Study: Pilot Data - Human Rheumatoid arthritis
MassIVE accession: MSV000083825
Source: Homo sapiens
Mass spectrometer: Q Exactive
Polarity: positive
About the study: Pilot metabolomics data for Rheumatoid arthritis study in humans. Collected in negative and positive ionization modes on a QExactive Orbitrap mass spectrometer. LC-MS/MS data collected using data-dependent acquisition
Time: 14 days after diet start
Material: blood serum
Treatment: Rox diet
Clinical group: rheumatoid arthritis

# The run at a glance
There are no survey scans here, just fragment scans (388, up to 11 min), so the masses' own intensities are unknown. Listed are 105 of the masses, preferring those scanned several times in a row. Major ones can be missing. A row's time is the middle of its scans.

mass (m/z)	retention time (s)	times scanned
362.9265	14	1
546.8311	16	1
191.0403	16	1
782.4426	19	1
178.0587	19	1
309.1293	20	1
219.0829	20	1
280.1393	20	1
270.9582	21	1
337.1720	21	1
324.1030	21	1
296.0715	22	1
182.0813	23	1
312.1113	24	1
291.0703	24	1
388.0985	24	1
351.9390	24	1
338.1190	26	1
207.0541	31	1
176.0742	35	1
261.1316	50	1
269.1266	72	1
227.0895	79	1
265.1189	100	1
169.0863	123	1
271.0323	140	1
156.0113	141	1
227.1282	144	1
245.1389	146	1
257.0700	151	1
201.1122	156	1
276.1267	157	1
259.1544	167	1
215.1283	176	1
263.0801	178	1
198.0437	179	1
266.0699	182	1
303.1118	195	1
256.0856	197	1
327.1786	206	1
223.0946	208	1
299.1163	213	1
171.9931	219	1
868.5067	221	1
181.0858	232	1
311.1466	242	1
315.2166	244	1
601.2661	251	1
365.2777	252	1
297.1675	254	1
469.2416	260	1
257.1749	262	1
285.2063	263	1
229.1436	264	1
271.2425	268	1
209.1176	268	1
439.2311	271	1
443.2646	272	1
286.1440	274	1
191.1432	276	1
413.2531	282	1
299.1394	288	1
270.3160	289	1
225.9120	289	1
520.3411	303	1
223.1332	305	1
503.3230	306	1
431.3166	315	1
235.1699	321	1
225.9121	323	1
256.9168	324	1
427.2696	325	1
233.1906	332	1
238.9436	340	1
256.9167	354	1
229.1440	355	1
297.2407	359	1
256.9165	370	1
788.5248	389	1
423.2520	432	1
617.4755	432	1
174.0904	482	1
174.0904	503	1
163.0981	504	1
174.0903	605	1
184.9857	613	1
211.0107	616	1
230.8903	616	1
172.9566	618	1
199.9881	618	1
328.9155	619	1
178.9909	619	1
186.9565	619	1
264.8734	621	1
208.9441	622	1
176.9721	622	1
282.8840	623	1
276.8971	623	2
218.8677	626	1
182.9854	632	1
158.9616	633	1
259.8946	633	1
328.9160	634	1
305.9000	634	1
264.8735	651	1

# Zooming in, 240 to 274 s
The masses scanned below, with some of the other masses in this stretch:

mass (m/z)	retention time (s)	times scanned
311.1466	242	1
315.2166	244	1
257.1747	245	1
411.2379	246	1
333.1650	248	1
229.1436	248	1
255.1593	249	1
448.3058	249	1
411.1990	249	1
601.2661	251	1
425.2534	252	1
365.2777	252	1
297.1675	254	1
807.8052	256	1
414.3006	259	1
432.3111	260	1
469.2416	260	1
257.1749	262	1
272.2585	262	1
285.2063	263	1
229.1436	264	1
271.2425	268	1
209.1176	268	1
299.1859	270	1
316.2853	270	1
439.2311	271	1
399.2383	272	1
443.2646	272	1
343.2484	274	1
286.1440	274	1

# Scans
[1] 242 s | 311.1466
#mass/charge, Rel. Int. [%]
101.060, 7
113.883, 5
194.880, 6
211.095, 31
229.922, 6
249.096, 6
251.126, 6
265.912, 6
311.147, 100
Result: The ion is C14H24NaO6+.
Annotated peaks:
- 101.060 C5H9O2+
- 211.095 C9H16NaO4+ (C5H8O2 lost)
- 251.126 C12H20NaO4+ (C2H4O2 lost)
- 311.147 precursor

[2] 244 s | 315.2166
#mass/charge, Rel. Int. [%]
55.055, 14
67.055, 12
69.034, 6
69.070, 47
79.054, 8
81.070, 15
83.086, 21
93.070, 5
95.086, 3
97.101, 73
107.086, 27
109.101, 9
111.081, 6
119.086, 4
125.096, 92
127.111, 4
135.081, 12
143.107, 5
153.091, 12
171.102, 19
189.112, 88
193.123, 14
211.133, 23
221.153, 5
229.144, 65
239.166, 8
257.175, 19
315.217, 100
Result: Ion formula probably C17H31O5+.
Annotated peaks:
- 55.055 C4H7+
- 67.055 C5H7+
- 69.034 C4H5O+
- 69.070 C5H9+
- 79.054 C6H7+
- 81.070 C6H9+
- 83.086 C6H11+
- 93.070 C7H9+
- 97.101 C7H13+
- 107.086 C8H11+
- 109.101 C8H13+
- 111.081 C7H11O+
- 125.096 C8H13O+ (C9H18O4 lost)
- 135.081 C9H11O+
- 143.107 C8H15O2+ (C9H16O3 lost)
- 153.091 C9H13O2+ (C8H18O3 lost)
- 171.102 C9H15O3+ (C8H16O2 lost)
- 189.112 C9H17O4+ (C8H14O lost)
- 211.133 C12H19O3+ (C5H12O2 lost)
- 221.153 C14H21O2+
- 229.144 C12H21O4+ (C5H10O lost)
- 239.166 C14H23O3+ (C3H8O2 lost)
- 257.175 C14H25O4+ (C3H6O lost)
- 315.217 precursor

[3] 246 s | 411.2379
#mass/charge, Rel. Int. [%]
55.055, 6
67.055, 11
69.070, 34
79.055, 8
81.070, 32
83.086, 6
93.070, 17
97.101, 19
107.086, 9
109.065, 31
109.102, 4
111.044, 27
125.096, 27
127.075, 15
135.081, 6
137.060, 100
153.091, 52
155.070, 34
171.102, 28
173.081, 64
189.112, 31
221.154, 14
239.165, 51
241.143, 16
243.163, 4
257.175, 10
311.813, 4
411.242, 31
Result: Ion formula probably C22H35O7+.
Annotated peaks:
- 55.055 C4H7+
- 67.055 C5H7+
- 69.070 C5H9+
- 79.055 C6H7+
- 81.070 C6H9+
- 83.086 C6H11+
- 93.070 C7H9+
- 97.101 C7H13+
- 107.086 C8H11+
- 109.065 C7H9O+
- 109.102 C8H13+
- 111.044 C6H7O2+
- 125.096 C8H13O+
- 127.075 C7H11O2+
- 135.081 C9H11O+
- 137.060 C8H9O2+
- 153.091 C9H13O2+
- 155.070 C8H11O3+
- 171.102 C9H15O3+
- 173.081 C8H13O4+
- 189.112 C9H17O4+
- 221.154 C14H21O2+ (C8H14O5 lost)
- 239.165 C14H23O3+ (C8H12O4 lost)
- 241.143 C13H21O4+ (C9H14O3 lost)
- 257.175 C14H25O4+ (C8H10O3 lost)
- 411.242 precursor
Structure candidates for C22H34O7 [M+H]+, most likely first:
- COC1C(OC(=O)C=CC(O)C(C)O)CCC2(CO2)C1C1(C)OC1CC=C(C)C 0.34
- not listed 0.66

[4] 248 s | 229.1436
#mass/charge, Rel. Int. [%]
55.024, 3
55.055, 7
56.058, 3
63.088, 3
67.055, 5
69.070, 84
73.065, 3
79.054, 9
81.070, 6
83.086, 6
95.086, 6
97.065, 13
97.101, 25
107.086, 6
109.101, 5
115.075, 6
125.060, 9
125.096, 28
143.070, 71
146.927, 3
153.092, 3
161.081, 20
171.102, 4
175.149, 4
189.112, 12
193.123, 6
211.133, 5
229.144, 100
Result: The ion is C12H21O4+.
Annotated peaks:
- 55.055 C4H7+ (C8H14O4 lost)
- 67.055 C5H7+ (C7H14O4 lost)
- 69.070 C5H9+ (C7H12O4 lost)
- 73.065 C4H9O+ (C8H12O3 lost)
- 79.054 C6H7+ (C6H14O4 lost)
- 81.070 C6H9+ (C6H12O4 lost)
- 83.086 C6H11+ (C6H10O4 lost)
- 95.086 C7H11+ (C5H10O4 lost)
- 97.065 C6H9O+ (C6H12O3 lost)
- 97.101 C7H13+ (C5H8O4 lost)
- 107.086 C8H11+ (C4H10O4 lost)
- 109.101 C8H13+ (C4H8O4 lost)
- 115.075 C6H11O2+ (C6H10O2 lost)
- 125.060 C7H9O2+ (C5H12O2 lost)
- 125.096 C8H13O+ (C4H8O3 lost)
- 143.070 C7H11O3+ (C5H10O lost)
- 153.092 C9H13O2+ (C3H8O2 lost)
- 161.081 C7H13O4+ (C5H8 lost)
- 171.102 C9H15O3+ (C3H6O lost)
- 189.112 C9H17O4+ (C3H4 lost)
- 193.123 C12H17O2+ (2 H2O lost)
- 211.133 C12H19O3+ (H2O lost)
- 229.144 precursor

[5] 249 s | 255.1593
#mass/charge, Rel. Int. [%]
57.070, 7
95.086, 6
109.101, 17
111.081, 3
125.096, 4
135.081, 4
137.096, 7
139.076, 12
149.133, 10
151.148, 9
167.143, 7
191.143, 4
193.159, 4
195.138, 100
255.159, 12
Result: The ion is C14H23O4+.
Annotated peaks:
- 57.070 C4H9+ (C10H14O4 lost)
- 95.086 C7H11+ (C7H12O4 lost)
- 109.101 C8H13+ (C6H10O4 lost)
- 135.081 C9H11O+ (C5H12O3 lost)
- 137.096 C9H13O+ (C5H10O3 lost)
- 139.076 C8H11O2+ (C6H12O2 lost)
- 149.133 C11H17+ (C3H6O4 lost)
- 151.148 C11H19+ (C3H4O4 lost)
- 167.143 C11H19O+ (C3H4O3 lost)
- 195.138 C12H19O2+ (C2H4O2 lost)
- 255.159 precursor

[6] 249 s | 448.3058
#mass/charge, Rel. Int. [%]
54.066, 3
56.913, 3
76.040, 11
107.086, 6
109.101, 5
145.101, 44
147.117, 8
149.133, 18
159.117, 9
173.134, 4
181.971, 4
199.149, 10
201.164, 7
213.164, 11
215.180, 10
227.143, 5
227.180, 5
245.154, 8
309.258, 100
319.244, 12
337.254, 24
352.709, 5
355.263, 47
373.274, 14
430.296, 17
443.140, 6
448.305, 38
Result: The ion is C26H42NO5+. Class: Steroids and steroid derivatives.
Annotated peaks:
- 76.040 C2H6NO2+
- 107.086 C8H11+
- 109.101 C8H13+
- 145.101 C11H13+
- 147.117 C11H15+
- 149.133 C11H17+
- 159.117 C12H15+
- 199.149 C15H19+
- 201.164 C15H21+
- 213.164 C16H21+
- 215.180 C16H23+
- 227.143 C16H19O+
- 227.180 C17H23+
- 245.154 C16H21O2+
- 309.258 C23H33+ (C3H9NO5 lost)
- 319.244 C24H31+
- 337.254 C24H33O+
- 355.263 C24H35O2+ (C2H7NO3 lost)
- 373.274 C24H37O3+ (C2H5NO2 lost)
- 430.296 C26H40NO4+ (H2O lost)
- 448.305 precursor

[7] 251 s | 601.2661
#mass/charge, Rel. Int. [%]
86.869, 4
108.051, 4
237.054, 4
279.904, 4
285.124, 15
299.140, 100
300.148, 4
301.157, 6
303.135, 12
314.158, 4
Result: The ion is C33H37N4O7+. Class: Tetrapyrroles and derivatives.
Annotated peaks:
- 285.124 C16H17N2O3+
- 299.140 C17H19N2O3+
- 303.135 C16H19N2O4+

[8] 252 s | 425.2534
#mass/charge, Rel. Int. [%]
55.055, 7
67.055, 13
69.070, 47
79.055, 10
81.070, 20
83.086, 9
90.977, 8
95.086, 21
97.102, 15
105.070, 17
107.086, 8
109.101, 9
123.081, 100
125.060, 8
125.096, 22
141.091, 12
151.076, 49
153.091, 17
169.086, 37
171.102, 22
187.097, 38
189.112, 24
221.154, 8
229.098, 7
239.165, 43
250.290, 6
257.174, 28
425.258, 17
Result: Ion formula probably C23H37O7+.
Annotated peaks:
- 55.055 C4H7+
- 67.055 C5H7+
- 69.070 C5H9+
- 79.055 C6H7+
- 81.070 C6H9+
- 83.086 C6H11+
- 95.086 C7H11+
- 97.102 C7H13+
- 105.070 C8H9+
- 107.086 C8H11+
- 109.101 C8H13+
- 123.081 C8H11O+
- 125.060 C7H9O2+
- 125.096 C8H13O+
- 141.091 C8H13O2+
- 151.076 C9H11O2+
- 153.091 C9H13O2+
- 169.086 C9H13O3+
- 171.102 C9H15O3+
- 187.097 C9H15O4+
- 189.112 C9H17O4+
- 221.154 C14H21O2+
- 239.165 C14H23O3+ (C9H14O4 lost)
- 257.174 C14H25O4+ (C9H12O3 lost)
- 425.258 precursor

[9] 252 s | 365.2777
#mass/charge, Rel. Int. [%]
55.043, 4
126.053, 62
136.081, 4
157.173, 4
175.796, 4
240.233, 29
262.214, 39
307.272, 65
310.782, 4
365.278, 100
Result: [M+Na]+ of C19H38N2O3: Lauramidopropyl betaine, CCCCCCCCCCCC(=O)NCCC[N+](C)(C)CC(=O)[O-], or an isomer much like it. Class: Carboxylic acids and derivatives.
Annotated peaks:
- 126.053 C4H9NNaO2+
- 240.233 C15H30NO+ (C4H8NNaO2 lost)
- 262.214 C15H29NNaO+ (C4H9NO2 lost)
- 307.272 C17H36N2NaO+ (C2H2O2 lost)
- 365.278 precursor

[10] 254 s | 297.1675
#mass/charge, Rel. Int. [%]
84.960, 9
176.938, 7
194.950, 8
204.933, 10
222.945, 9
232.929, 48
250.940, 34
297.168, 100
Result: Likely inorganic or metal-containing ion.

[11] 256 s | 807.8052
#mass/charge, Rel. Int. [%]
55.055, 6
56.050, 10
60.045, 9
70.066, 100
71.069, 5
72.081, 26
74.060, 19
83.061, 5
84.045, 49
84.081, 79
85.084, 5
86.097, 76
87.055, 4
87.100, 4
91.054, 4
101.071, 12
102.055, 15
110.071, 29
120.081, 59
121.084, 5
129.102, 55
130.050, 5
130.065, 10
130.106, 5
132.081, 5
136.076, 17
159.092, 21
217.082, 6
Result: Small ions: 159.092 C10H11N2+, 136.076 C8H10NO+, 132.081 C9H10N+, 130.065 C9H8N+, 129.102 C6H13N2O+, 120.081 C8H10N+, 110.071 C5H8N3+, 102.055 C4H8NO2+, 101.071 C4H9N2O+, 86.097 C5H12N+, 84.081 C5H10N+, 84.045 C4H6NO+, 74.060 C3H8NO+, 72.081 C4H10N+, 70.066 C4H8N+, 60.045 C2H6NO+, 56.050 C3H6N+, 55.055 C4H7+.

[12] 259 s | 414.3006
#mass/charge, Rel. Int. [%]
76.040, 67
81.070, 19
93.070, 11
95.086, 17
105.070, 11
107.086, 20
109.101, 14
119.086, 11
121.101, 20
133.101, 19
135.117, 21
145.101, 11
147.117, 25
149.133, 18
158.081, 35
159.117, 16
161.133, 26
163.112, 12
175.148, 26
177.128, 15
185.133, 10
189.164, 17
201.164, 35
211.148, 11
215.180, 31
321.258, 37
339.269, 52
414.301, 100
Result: The ion is C26H40NO3+. Class: Steroids and steroid derivatives.
Annotated peaks:
- 76.040 C2H6NO2+
- 81.070 C6H9+
- 93.070 C7H9+
- 95.086 C7H11+
- 105.070 C8H9+
- 107.086 C8H11+
- 109.101 C8H13+
- 119.086 C9H11+
- 121.101 C9H13+
- 133.101 C10H13+
- 135.117 C10H15+
- 145.101 C11H13+
- 147.117 C11H15+
- 149.133 C11H17+
- 158.081 C7H12NO3+
- 159.117 C12H15+
- 161.133 C12H17+
- 163.112 C11H15O+
- 175.148 C13H19+
- 177.128 C12H17O+
- 185.133 C14H17+
- 189.164 C14H21+
- 201.164 C15H21+
- 211.148 C16H19+
- 215.180 C16H23+ (C10H17NO3 lost)
- 321.258 C24H33+ (C2H7NO3 lost)
- 339.269 C24H35O+ (C2H5NO2 lost)
- 414.301 precursor

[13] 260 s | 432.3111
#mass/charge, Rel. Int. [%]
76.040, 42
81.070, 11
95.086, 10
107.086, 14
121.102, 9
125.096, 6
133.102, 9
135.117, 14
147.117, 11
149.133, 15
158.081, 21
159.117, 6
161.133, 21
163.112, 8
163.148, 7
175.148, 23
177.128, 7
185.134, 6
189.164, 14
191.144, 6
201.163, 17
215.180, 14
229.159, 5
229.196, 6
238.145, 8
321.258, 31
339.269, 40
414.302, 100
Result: Level 2: Glycoursodeoxycholic acid | C26H43NO5 | [M+H-H2O]+ | CC(CCC(=O)NCC(=O)O)C1CCC2C3C(O)CC4CC(O)CCC4(C)C3CCC12C. (Lipids and lipid-like molecules > Steroids and steroid derivatives).
Annotated peaks:
- 76.040 C2H6NO2+
- 81.070 C6H9+
- 95.086 C7H11+
- 107.086 C8H11+
- 121.102 C9H13+
- 133.102 C10H13+
- 135.117 C10H15+
- 147.117 C11H15+
- 149.133 C11H17+
- 158.081 C7H12NO3+ (piece *C(C)CCC(=O)NCC(=O)O)
- 159.117 C12H15+
- 161.133 C12H17+
- 163.112 C11H15O+
- 163.148 C12H19+
- 175.148 C13H19+
- 177.128 C12H17O+
- 185.134 C14H17+
- 189.164 C14H21+
- 191.144 C13H19O+
- 201.163 C15H21+
- 215.180 C16H23+
- 229.159 C16H21O+
- 229.196 C17H25+
- 238.145 C13H20NO3+ (C13H22O lost)
- 321.258 C24H33+
- 339.269 C24H35O+ (C2H7NO3 lost)
- 414.302 C26H40NO3+ (H2O lost)

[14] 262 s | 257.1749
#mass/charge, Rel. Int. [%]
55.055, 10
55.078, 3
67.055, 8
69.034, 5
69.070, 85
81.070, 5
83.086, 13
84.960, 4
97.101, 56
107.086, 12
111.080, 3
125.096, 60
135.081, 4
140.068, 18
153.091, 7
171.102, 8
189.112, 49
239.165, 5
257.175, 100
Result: Likely formula C14H24O4 ([M+H]+, ion C14H25O4+).
Annotated peaks:
- 55.055 C4H7+
- 67.055 C5H7+ (C9H18O4 lost)
- 69.034 C4H5O+ (C10H20O3 lost)
- 69.070 C5H9+ (C9H16O4 lost)
- 81.070 C6H9+ (C8H16O4 lost)
- 83.086 C6H11+ (C8H14O4 lost)
- 97.101 C7H13+ (C7H12O4 lost)
- 107.086 C8H11+ (C6H14O4 lost)
- 125.096 C8H13O+ (C6H12O3 lost)
- 135.081 C9H11O+
- 153.091 C9H13O2+ (C5H12O2 lost)
- 171.102 C9H15O3+ (C5H10O lost)
- 189.112 C9H17O4+ (C5H8 lost)
- 239.165 C14H23O3+ (H2O lost)
- 257.175 precursor
Structure candidates for C14H24O4 [M+H]+, most likely first:
- 1,7-dioxacyclohexadecane-8,16-dione, O=C1CCCCCCCC(=O)OCCCCCO1 0.30
- 3,3-dimethyl-1,5-dioxacyclotetradecane-6,14-dione, CC1(C)COC(=O)CCCCCCCC(=O)OC1 0.24
- not listed 0.46

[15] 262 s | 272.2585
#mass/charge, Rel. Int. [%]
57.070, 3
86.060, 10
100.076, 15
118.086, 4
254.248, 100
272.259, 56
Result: Likely formula C16H33NO2 ([M+H]+, ion C16H34NO2+).
Annotated peaks:
- 86.060 C4H8NO+ (C12H26O lost)
- 100.076 C5H10NO+ (C11H24O lost)
- 118.086 C5H12NO2+ (C11H22 lost)
- 254.248 C16H32NO+ (H2O lost)
- 272.259 precursor
Structure candidates for C16H33NO2 [M+H]+, most likely first:
- CCCCCCCCCCCCN1CCOC(O)C1 (in silico) 0.11
- not listed 0.89

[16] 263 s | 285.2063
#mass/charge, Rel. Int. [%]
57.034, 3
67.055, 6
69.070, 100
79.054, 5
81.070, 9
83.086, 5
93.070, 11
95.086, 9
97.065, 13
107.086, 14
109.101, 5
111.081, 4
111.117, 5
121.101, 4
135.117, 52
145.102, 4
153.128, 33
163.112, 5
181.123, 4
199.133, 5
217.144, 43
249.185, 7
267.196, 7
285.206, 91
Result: Likely formula C16H28O4 ([M+H]+, ion C16H29O4+).
Annotated peaks:
- 67.055 C5H7+
- 69.070 C5H9+
- 79.054 C6H7+
- 81.070 C6H9+
- 83.086 C6H11+
- 93.070 C7H9+ (C9H20O4 lost)
- 95.086 C7H11+ (C9H18O4 lost)
- 97.065 C6H9O+ (C10H20O3 lost)
- 107.086 C8H11+ (C8H18O4 lost)
- 109.101 C8H13+ (C8H16O4 lost)
- 111.081 C7H11O+ (C9H18O3 lost)
- 111.117 C8H15+ (C8H14O4 lost)
- 121.101 C9H13+ (C7H16O4 lost)
- 135.117 C10H15+ (C6H14O4 lost)
- 153.128 C10H17O+ (C6H12O3 lost)
- 199.133 C11H19O3+ (C5H10O lost)
- 217.144 C11H21O4+ (C5H8 lost)
- 249.185 C16H25O2+ (2 H2O lost)
- 267.196 C16H27O3+ (H2O lost)
- 285.206 precursor
Structure candidates for C16H28O4 [M+H]+, most likely first:
- 3,3-dimethyl-1,5-dioxacyclohexadecane-6,16-dione, CC1(C)COC(=O)CCCCCCCCCC(=O)OC1 0.24
- 1,7-dioxacyclooctadecane-8,18-dione, O=C1CCCCCCCCCC(=O)OCCCCCO1 0.22
- not listed 0.54

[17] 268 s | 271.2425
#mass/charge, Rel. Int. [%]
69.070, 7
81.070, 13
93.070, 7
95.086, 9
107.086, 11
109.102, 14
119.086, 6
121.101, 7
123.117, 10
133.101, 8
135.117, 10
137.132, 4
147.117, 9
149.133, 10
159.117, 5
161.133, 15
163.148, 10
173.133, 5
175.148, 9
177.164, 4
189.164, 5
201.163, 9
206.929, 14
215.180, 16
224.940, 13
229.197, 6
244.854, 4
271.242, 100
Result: The ion is C20H31+.
Annotated peaks:
- 69.070 C5H9+
- 81.070 C6H9+ (C14H22 lost)
- 93.070 C7H9+ (C13H22 lost)
- 95.086 C7H11+ (C13H20 lost)
- 107.086 C8H11+ (C12H20 lost)
- 109.102 C8H13+ (C12H18 lost)
- 119.086 C9H11+ (C11H20 lost)
- 121.101 C9H13+ (C11H18 lost)
- 123.117 C9H15+ (C11H16 lost)
- 133.101 C10H13+ (C10H18 lost)
- 135.117 C10H15+ (C10H16 lost)
- 137.132 C10H17+ (C10H14 lost)
- 147.117 C11H15+ (C9H16 lost)
- 149.133 C11H17+ (C9H14 lost)
- 159.117 C12H15+ (C8H16 lost)
- 161.133 C12H17+ (C8H14 lost)
- 163.148 C12H19+ (C8H12 lost)
- 173.133 C13H17+ (C7H14 lost)
- 175.148 C13H19+ (C7H12 lost)
- 177.164 C13H21+ (C7H10 lost)
- 189.164 C14H21+ (C6H10 lost)
- 201.163 C15H21+ (C5H10 lost)
- 215.180 C16H23+ (C4H8 lost)
- 229.197 C17H25+ (C3H6 lost)
- 271.242 precursor

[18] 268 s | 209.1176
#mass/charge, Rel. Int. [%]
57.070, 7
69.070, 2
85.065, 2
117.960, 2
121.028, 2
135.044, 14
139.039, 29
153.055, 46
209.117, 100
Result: The ion is C12H17O3+.
Annotated peaks:
- 57.070 C4H9+ (C8H8O3 lost)
- 121.028 C7H5O2+ (C5H12O lost)
- 135.044 C8H7O2+ (C4H10O lost)
- 139.039 C7H7O3+ (C5H10 lost)
- 153.055 C8H9O3+ (C4H8 lost)
- 209.117 precursor

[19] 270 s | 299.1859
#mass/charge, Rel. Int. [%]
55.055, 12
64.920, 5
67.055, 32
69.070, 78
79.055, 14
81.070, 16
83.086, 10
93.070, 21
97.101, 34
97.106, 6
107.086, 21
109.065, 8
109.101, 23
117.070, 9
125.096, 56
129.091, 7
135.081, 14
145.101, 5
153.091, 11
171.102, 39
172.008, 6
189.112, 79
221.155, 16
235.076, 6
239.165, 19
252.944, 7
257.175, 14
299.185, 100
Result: The ion is C16H27O5+.
Annotated peaks:
- 55.055 C4H7+
- 67.055 C5H7+
- 69.070 C5H9+
- 79.055 C6H7+
- 81.070 C6H9+
- 83.086 C6H11+
- 93.070 C7H9+
- 97.101 C7H13+
- 107.086 C8H11+ (C8H16O5 lost)
- 109.065 C7H9O+ (C9H18O4 lost)
- 109.101 C8H13+ (C8H14O5 lost)
- 117.070 C9H9+
- 125.096 C8H13O+ (C8H14O4 lost)
- 129.091 C7H13O2+ (C9H14O3 lost)
- 135.081 C9H11O+ (C7H16O4 lost)
- 145.101 C11H13+
- 153.091 C9H13O2+ (C7H14O3 lost)
- 171.102 C9H15O3+ (C7H12O2 lost)
- 189.112 C9H17O4+ (C7H10O lost)
- 221.155 C14H21O2+ (C2H6O3 lost)
- 239.165 C14H23O3+ (C2H4O2 lost)
- 257.175 C14H25O4+ (C2H2O lost)
- 299.185 precursor

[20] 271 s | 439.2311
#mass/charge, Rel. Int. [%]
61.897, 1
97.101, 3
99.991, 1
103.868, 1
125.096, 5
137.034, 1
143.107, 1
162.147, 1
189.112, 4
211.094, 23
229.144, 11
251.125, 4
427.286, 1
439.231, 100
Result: Likely formula C21H36O8 ([M+Na]+, ion C21H36NaO8+).
Annotated peaks:
- 97.101 C7H13+
- 125.096 C8H13O+
- 189.112 C9H17O4+
- 211.094 C9H16NaO4+
- 229.144 C12H21O4+
- 251.125 C12H20NaO4+ (C9H16O4 lost)
- 439.231 precursor
Structure candidates for C21H36O8 [M+Na]+, most likely first:
- 9-[2-(8-carboxyoctanoyloxy)propoxy]-9-oxononanoic acid, CC(COC(=O)CCCCCCCC(=O)O)OC(=O)CCCCCCCC(=O)O 0.50
- O=C(O)CCCCCCCC(=O)OCCCOC(=O)CCCCCCCC(=O)O (in silico) 0.03
- not listed 0.47

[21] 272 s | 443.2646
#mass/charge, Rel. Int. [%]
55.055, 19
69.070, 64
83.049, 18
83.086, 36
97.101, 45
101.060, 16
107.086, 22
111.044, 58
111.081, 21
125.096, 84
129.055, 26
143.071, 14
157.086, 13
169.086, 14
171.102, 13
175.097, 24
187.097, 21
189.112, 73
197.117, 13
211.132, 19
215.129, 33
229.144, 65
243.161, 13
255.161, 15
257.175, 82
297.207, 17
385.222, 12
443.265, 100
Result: Likely formula C23H38O8 ([M+H]+, ion C23H39O8+).
Annotated peaks:
- 55.055 C4H7+
- 69.070 C5H9+
- 83.049 C5H7O+
- 83.086 C6H11+
- 97.101 C7H13+
- 101.060 C5H9O2+
- 107.086 C8H11+
- 111.044 C6H7O2+
- 111.081 C7H11O+
- 125.096 C8H13O+
- 129.055 C6H9O3+
- 143.071 C7H11O3+
- 157.086 C8H13O3+
- 169.086 C9H13O3+
- 171.102 C9H15O3+
- 175.097 C8H15O4+
- 187.097 C9H15O4+
- 189.112 C9H17O4+
- 197.117 C11H17O3+
- 211.132 C12H19O3+
- 215.129 C11H19O4+
- 229.144 C12H21O4+
- 255.161 C14H23O4+ (C9H16O4 lost)
- 257.175 C14H25O4+ (C9H14O4 lost)
- 297.207 C17H29O4+ (C6H10O4 lost)
- 385.222 C20H33O7+ (C3H6O lost)
- 443.265 precursor

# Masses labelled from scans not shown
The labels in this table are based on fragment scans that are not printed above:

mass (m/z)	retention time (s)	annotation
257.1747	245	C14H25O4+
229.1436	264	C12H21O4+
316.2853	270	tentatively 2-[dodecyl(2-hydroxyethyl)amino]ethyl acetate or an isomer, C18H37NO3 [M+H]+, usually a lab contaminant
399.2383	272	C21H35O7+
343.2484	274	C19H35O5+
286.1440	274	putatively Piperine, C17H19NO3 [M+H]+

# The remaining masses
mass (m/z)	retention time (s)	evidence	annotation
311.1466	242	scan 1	C14H24NaO6+
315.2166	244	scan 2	tentatively C17H31O5+
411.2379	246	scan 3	tentatively C22H35O7+
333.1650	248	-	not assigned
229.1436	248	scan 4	C12H21O4+
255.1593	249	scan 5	C14H23O4+
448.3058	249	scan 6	C26H42NO5+
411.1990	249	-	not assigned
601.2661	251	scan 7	C33H37N4O7+
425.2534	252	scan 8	tentatively C23H37O7+
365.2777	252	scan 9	Lauramidopropyl betaine or an isomer, C19H38N2O3 [M+Na]+, usually a lab contaminant
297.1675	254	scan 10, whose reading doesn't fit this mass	not assigned
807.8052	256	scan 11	not assigned
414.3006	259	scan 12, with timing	probably [M+H-2H2O]+ of the molecule that gives 432.3111 (putatively Glycoursodeoxycholic acid)
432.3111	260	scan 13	putatively Glycoursodeoxycholic acid, C26H43NO5 [M+H-H2O]+
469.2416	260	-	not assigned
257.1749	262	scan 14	probably C14H24O4 [M+H]+
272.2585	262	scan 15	probably C16H33NO2 [M+H]+
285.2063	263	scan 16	probably C16H28O4 [M+H]+
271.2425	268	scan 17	C20H31+
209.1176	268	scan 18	C12H17O3+
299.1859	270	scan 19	C16H27O5+
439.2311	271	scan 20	probably C21H36O8 [M+Na]+
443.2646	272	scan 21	probably C23H38O8 [M+H]+

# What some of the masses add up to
- At 260 s, 2 masses probably come from one molecule, putatively Glycoursodeoxycholic acid (C26H43NO5): 432.3111 [M+H-H2O]+ and 414.3006 [M+H-2H2O]+.